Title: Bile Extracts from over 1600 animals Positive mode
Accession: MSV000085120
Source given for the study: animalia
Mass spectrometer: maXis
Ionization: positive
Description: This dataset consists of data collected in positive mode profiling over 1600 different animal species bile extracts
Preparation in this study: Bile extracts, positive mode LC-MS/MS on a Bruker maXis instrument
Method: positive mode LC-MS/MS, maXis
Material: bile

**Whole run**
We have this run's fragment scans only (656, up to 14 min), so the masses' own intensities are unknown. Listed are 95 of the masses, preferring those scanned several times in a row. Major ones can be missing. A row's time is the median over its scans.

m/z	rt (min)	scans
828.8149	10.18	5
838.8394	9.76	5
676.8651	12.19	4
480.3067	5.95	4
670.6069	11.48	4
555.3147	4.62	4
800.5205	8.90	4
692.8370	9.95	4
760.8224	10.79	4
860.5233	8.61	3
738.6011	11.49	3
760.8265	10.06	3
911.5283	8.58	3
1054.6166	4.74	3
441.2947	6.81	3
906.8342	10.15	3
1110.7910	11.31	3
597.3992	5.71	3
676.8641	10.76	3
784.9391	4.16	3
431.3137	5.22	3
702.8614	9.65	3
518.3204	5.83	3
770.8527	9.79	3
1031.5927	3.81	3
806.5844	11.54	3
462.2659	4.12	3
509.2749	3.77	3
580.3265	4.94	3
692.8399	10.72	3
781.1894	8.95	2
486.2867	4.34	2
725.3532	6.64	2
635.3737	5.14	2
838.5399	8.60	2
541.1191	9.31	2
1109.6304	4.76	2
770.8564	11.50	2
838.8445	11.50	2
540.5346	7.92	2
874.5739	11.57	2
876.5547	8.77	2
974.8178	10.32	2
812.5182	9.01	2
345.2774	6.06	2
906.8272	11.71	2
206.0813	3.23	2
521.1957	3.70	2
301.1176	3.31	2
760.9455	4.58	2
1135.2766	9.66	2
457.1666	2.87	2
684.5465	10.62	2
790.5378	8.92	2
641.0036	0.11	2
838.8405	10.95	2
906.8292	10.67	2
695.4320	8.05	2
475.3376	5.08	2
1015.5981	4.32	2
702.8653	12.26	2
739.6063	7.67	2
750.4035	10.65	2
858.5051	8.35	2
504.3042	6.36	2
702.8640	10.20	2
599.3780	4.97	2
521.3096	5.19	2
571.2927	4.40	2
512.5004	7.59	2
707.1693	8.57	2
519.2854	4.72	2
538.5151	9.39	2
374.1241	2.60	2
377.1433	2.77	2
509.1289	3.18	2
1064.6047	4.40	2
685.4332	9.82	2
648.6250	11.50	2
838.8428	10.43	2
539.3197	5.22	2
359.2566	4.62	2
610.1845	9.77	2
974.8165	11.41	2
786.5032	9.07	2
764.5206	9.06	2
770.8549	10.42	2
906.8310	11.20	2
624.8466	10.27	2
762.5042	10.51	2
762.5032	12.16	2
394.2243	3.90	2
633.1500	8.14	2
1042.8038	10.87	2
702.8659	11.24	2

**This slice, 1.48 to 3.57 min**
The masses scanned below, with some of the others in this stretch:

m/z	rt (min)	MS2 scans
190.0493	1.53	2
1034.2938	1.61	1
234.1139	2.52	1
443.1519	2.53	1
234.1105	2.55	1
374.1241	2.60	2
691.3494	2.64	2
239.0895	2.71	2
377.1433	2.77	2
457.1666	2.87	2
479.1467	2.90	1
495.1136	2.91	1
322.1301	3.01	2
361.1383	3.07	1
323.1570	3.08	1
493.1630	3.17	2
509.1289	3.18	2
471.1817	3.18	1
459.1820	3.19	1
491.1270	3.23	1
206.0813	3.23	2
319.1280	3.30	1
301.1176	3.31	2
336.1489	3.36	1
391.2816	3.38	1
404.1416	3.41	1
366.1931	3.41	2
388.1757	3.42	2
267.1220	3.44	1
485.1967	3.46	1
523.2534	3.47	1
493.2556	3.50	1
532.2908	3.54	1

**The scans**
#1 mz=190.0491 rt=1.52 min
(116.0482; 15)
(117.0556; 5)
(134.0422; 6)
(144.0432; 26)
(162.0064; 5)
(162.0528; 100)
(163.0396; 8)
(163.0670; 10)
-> Composition C10H8NO3+; not identified further. A better scan would help confirm this.

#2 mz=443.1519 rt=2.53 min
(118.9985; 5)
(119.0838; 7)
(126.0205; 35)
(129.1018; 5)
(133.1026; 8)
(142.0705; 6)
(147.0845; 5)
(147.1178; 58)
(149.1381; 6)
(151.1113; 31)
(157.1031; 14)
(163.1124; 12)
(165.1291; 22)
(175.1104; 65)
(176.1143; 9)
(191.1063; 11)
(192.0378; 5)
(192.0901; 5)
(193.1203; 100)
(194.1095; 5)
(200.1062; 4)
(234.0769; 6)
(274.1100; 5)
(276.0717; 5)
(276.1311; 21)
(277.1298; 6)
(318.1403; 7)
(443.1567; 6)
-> Fragments with one fitting formula: 163.1124 C11H15O+, 149.1381 C5H17N4O+.

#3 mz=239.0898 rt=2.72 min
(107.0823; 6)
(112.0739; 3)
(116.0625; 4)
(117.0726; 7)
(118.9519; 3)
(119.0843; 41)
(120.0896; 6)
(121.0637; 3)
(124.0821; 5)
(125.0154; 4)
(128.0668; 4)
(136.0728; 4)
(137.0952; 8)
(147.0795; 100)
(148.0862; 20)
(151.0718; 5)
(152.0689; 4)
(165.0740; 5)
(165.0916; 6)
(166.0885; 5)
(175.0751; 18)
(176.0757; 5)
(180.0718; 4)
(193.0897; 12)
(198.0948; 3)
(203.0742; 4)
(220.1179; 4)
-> Mass differences fit CH2O2 + H2O to 175.0751. Ranked ion formulas (unconfirmed): C12H15O5+, score 0.85. If right, neutral C12H14O5, [M+H]+. If C12H15O5+: assigned product ions: 175.0751 C11H11O2+, 165.0916 C10H13O2+, 147.0795 C10H11O+, 137.0952 C9H13O+, 119.0843 C9H11+.

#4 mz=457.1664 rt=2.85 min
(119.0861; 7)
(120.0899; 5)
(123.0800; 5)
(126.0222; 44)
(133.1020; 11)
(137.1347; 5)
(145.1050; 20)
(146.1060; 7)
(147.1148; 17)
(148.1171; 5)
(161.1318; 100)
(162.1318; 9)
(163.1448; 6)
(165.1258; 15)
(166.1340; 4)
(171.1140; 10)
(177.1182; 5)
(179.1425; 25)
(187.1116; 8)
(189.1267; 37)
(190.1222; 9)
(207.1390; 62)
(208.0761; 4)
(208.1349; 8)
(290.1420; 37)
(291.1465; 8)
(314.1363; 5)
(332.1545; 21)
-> Fragments with one fitting formula: 161.1318 C12H17+, 133.1020 C10H13+, 119.0861 C9H11+.

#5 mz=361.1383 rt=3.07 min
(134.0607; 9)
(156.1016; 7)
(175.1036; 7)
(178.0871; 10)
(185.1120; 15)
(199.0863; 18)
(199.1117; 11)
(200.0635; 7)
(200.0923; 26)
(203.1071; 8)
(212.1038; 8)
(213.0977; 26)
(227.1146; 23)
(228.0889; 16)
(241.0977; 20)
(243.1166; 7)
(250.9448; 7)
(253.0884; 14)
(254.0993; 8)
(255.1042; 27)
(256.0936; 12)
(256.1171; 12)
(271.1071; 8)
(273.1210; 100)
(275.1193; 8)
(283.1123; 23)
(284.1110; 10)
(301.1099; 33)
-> Likely formula C18H20N2O6 ([M+H]+, ion C18H21N2O6+). A better scan would help confirm this.
Fragment ions: 284.1110 C13H18NO6+ (loss of C5H3N); 273.1210 C15H17N2O3+ (loss of C3H4O3); 271.1071 C15H15N2O3+ (loss of C3H6O3); 256.1171 C12H18NO5+; 256.0936 C12H16O6+•; 241.0977 C14H13N2O2+; 228.0889 C13H12N2O2+•; 227.1146 C11H17NO4+•; 213.0977 C10H15NO4+•; 203.1071 C13H15O2+; 200.0923 C9H14NO4+; 199.1117 C14H15O+; 199.0863 C12H11N2O+; 178.0871 C10H12NO2+; 156.1016 C8H14NO2+; 134.0607 C8H8NO+
Ranked candidates for C18H20N2O6 [M+H]+: CC1=C(CCC(=O)O)C(=Cc2[nH]c(C=O)c(C)c2CCC(=O)O)NC1=O (in silico), p=8%; Cc1c(-c2[nH]c(C=O)c(CCC(=O)O)c2C)[nH]c(C=O)c1CCC(=O)O (in silico), p=3%; Cc1c(C=O)[nH]c(-c2[nH]c(C=O)c(C)c2CCC(=O)O)c1CCC(=O)O (in silico), p=3%; not listed, p=86%

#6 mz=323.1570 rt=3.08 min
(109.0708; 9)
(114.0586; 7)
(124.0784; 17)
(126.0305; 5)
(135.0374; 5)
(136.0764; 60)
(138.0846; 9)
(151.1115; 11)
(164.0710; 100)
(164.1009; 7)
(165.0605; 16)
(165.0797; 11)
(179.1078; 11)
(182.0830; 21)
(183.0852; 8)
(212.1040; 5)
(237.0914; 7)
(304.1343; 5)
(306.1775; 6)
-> Ion formula probably C16H23N2O5+. A better scan would help confirm this.
Fragment ions: 164.0710 C9H10NO2+; 151.1115 C10H15O+; 136.0764 C8H10NO+

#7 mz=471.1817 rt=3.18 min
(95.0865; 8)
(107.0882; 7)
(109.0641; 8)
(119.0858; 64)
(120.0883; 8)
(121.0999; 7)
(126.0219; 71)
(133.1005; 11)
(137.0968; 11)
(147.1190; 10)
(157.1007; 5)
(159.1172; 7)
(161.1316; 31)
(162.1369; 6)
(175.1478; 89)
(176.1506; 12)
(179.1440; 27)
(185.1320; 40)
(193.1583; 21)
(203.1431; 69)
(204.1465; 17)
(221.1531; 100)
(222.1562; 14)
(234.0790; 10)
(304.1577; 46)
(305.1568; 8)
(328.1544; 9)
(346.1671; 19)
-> Fragments with one fitting formula: 161.1316 C12H17+, 159.1172 C12H15+, 157.1007 C12H13+, 137.0968 C9H13O+, 133.1005 C10H13+, 119.0858 C9H11+, 95.0865 C7H11+.

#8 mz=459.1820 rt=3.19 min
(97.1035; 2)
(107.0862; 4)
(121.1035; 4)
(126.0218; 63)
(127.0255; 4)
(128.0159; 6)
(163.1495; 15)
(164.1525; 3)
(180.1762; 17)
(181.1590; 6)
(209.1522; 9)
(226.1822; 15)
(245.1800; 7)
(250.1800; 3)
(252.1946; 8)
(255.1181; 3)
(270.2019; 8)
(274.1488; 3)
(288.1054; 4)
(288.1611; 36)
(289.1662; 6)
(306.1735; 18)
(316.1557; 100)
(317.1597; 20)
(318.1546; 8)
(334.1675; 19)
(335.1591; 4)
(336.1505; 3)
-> Likely formula C17H34N2O8S2 ([M+H]+, ion C17H35N2O8S2+).
Fragment ions: 334.1675 C15H28NO5S+; 316.1557 C15H26NO4S+; 306.1735 C14H28NO4S+; 288.1611 C14H26NO3S+; 252.1946 C15H26NO2+; 209.1522 C13H21O2+; 181.1590 C12H21O+; 128.0159 C5H6NOS+; 126.0218 C2H8NO3S+
Ranked candidates for C17H34N2O8S2 [M+H]+: O=C(CCCCCCCCCCCC(=O)NCCS(=O)(=O)O)NCCS(=O)(=O)O (in silico), p=20%; not listed, p=80%

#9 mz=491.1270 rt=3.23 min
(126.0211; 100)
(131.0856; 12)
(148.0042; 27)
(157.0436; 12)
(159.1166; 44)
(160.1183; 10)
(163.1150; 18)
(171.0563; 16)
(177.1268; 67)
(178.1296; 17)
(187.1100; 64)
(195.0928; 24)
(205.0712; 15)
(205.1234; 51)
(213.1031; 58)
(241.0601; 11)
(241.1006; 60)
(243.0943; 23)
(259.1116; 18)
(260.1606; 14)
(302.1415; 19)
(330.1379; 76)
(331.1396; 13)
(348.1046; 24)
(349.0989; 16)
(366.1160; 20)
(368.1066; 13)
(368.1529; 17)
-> Fragments with one fitting formula: 159.1166 C12H15+, 131.0856 C10H11+.

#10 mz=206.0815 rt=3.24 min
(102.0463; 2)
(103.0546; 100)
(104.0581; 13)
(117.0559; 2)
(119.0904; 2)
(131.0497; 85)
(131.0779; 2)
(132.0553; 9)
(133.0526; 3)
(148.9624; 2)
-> Composition C11H12NO3+; not identified further. Likely class: Cinnamic acids and derivatives.
Fragment ions: 131.0497 C9H7O+ (loss of C2H5NO2); 103.0546 C8H7+

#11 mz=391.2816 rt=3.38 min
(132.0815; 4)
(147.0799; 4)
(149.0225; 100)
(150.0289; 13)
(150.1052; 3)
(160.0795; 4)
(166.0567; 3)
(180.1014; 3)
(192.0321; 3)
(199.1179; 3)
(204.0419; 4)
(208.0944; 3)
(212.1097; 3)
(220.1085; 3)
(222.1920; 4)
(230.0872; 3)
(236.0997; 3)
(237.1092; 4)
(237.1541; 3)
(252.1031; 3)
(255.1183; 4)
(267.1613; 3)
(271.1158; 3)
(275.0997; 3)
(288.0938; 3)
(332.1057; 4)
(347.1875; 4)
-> Ion formula probably C24H39O4+. Likely class: Benzene and substituted derivatives.
Fragment ions: 149.0225 C8H5O3+; 147.0799 C10H11O+

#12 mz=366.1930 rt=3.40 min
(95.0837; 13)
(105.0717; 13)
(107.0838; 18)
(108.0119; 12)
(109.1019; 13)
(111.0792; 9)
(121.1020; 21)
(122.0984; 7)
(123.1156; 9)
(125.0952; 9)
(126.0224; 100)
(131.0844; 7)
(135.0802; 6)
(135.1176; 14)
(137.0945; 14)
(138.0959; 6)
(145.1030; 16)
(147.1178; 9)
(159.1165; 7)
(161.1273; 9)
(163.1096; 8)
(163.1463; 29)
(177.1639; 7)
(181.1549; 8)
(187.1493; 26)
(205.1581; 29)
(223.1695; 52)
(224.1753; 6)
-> Likely formula C16H31NO6S ([M+H]+, ion C16H32NO6S+). A better scan would help confirm this.
Fragment ions: 223.1695 C14H23O2+; 205.1581 C14H21O+; 177.1639 C13H21+; 159.1165 C12H15+; 135.1176 C10H15+; 135.0802 C9H11O+; 131.0844 C10H11+; 126.0224 C2H8NO3S+; 125.0952 C8H13O+; 123.1156 C9H15+; 121.1020 C9H13+; 111.0792 C7H11O+; 109.1019 C8H13+; 108.0119 C2H6NO2S+

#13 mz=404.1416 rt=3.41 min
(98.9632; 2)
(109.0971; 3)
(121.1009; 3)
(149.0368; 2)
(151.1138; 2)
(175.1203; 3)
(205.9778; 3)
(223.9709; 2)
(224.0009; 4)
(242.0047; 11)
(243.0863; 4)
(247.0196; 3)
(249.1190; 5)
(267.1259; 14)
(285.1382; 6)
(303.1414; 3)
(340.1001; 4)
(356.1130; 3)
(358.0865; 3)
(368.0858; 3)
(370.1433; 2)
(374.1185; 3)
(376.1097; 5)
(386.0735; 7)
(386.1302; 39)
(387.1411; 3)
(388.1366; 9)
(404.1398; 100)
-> Mass differences fit H2O to 386.1302, C2H4 to 376.1097. Fragments with one fitting formula: 121.1009 C9H13+.

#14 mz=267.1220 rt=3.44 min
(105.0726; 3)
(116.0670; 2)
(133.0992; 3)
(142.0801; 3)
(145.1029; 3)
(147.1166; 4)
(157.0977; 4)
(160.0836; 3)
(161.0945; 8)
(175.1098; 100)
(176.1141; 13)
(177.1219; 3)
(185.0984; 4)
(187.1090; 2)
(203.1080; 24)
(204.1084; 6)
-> Ion formula probably C14H19O5+. A better scan would help confirm this. Some main peaks are unassigned, so the spectrum may be mixed.

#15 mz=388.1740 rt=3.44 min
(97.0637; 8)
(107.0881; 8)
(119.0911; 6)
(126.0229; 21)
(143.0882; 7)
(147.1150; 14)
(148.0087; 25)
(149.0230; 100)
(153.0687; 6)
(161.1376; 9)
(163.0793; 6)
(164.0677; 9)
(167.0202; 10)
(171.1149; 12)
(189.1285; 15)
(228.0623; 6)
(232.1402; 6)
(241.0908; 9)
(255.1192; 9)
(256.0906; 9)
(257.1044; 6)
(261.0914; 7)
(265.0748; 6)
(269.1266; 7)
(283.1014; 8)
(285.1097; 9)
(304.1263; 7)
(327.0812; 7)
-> Elutes with scan 12, and together they fit one molecule, C16H31NO6S, as [M+H]+ there and [M+Na]+ here. Going by this scan only: Ion formula probably C21H26NO6+.
Fragment ions: 285.1097 C17H17O4+; 261.0914 C18H13O2+; 167.0202 C7H5NO4+•; 153.0687 C12H9+; 149.0230 C8H5O3+; 97.0637 C6H9O+

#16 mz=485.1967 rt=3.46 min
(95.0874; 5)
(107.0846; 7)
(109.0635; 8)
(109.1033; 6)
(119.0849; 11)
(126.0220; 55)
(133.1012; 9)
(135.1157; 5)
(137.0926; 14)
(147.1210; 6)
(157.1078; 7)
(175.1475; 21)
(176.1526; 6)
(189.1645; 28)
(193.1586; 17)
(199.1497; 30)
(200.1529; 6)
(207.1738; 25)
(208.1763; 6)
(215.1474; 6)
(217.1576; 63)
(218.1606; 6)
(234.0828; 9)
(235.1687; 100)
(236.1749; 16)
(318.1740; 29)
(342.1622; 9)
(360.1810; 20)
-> Fragments with one fitting formula: 133.1012 C10H13+, 119.0849 C9H11+.

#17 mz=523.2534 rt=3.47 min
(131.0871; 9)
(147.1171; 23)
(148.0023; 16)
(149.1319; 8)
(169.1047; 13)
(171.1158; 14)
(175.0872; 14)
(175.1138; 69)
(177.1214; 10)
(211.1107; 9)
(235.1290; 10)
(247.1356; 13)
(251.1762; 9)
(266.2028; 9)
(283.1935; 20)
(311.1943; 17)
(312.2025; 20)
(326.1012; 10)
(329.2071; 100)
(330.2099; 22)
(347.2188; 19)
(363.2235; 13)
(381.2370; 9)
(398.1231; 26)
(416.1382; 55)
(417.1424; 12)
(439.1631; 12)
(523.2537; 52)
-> Ion formula probably C27H39O10+. A better scan would help confirm this. Some main peaks are unassigned, so the spectrum may be mixed.

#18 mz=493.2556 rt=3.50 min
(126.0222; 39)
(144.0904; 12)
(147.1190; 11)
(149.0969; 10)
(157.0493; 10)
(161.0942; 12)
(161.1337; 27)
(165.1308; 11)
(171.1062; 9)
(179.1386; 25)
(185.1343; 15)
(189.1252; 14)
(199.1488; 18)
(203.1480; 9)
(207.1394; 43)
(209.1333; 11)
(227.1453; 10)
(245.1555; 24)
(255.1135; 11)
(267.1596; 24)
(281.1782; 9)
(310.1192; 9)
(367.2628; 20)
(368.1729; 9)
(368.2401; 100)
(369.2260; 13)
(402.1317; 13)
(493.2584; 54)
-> Fragments with one fitting formula: 149.0969 C10H13O+.

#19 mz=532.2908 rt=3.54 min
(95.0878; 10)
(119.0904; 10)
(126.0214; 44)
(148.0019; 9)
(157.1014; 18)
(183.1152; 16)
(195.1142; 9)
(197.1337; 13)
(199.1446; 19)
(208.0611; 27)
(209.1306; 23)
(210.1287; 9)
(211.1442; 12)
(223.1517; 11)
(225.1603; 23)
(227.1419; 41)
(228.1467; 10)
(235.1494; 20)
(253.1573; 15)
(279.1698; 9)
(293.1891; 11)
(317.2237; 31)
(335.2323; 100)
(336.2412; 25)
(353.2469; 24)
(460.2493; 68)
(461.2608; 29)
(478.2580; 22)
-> Likely formula C26H45NO8S ([M+H]+, ion C26H46NO8S+). Likely class: Steroids and steroid derivatives.
Fragment ions: 461.2608 C26H39NO4S+•; 460.2493 C26H38NO4S+; 353.2469 C24H33O2+; 317.2237 C24H29+; 253.1573 C18H21O+; 227.1419 C16H19O+; 223.1517 C14H23S+; 210.1287 C15H16N+; 209.1306 C16H17+; 208.0611 C10H10NO4+; 183.1152 C14H15+; 157.1014 C12H13+; 126.0214 C2H8NO3S+
Ranked candidates for C26H45NO8S [M+H]+: CC(CCC(=O)NCCS(=O)(=O)O)C1CCC2(O)C3C(O)CC4CC(O)CC(O)C4(C)C3CCC12C, p=4%; CC(CCC(=O)NCCS(=O)(=O)O)C1CCC2C3C(O)C(O)C4CC(O)CCC4(C)C3CC(O)C12C (in silico), p=3%; CC(CCC(=O)NCCS(=O)(=O)O)C1CCC2C3C(O)CC4CC(O)CC(O)C4(C)C3CC(O)C12C (in silico), p=3%; not listed, p=90%

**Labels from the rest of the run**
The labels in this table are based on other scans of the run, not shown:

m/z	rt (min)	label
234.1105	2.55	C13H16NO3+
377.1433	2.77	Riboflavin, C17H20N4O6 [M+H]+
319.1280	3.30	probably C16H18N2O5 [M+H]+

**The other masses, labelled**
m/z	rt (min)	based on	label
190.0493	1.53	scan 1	probably C10H8NO3+
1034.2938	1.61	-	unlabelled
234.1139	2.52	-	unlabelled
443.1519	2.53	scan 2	unlabelled
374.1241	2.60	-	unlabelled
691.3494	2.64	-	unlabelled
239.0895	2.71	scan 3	unlabelled
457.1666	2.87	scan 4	unlabelled
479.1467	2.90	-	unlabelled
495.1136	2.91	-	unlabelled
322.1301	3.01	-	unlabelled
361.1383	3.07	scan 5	probably C18H20N2O6 [M+H]+
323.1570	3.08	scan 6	tentatively C16H23N2O5+
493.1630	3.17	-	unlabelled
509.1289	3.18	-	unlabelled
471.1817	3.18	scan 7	unlabelled
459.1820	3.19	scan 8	probably C17H34N2O8S2 [M+H]+
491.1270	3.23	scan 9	unlabelled
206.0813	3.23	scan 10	C11H12NO3+
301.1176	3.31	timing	probably [M+H-H2O]+ of the molecule that gives 319.1280 (C16H18N2O5)
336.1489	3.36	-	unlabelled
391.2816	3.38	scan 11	tentatively C24H39O4+
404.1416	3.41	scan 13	unlabelled
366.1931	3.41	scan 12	probably C16H31NO6S [M+H]+
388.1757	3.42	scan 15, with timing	tentatively C21H26NO6+, though it may just be [M+Na]+ of the molecule that gives 366.1931 (C16H31NO6S)
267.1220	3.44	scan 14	tentatively C14H19O5+ (the spectrum may be mixed)
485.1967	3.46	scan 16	unlabelled
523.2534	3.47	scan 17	tentatively C27H39O10+ (the spectrum may be mixed)
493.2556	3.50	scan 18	unlabelled
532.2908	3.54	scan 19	probably C26H45NO8S [M+H]+

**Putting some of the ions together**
- At 3.30 min, 2 masses probably come from one molecule, C16H18N2O5: 319.1280 [M+H]+ and 301.1176 [M+H-H2O]+.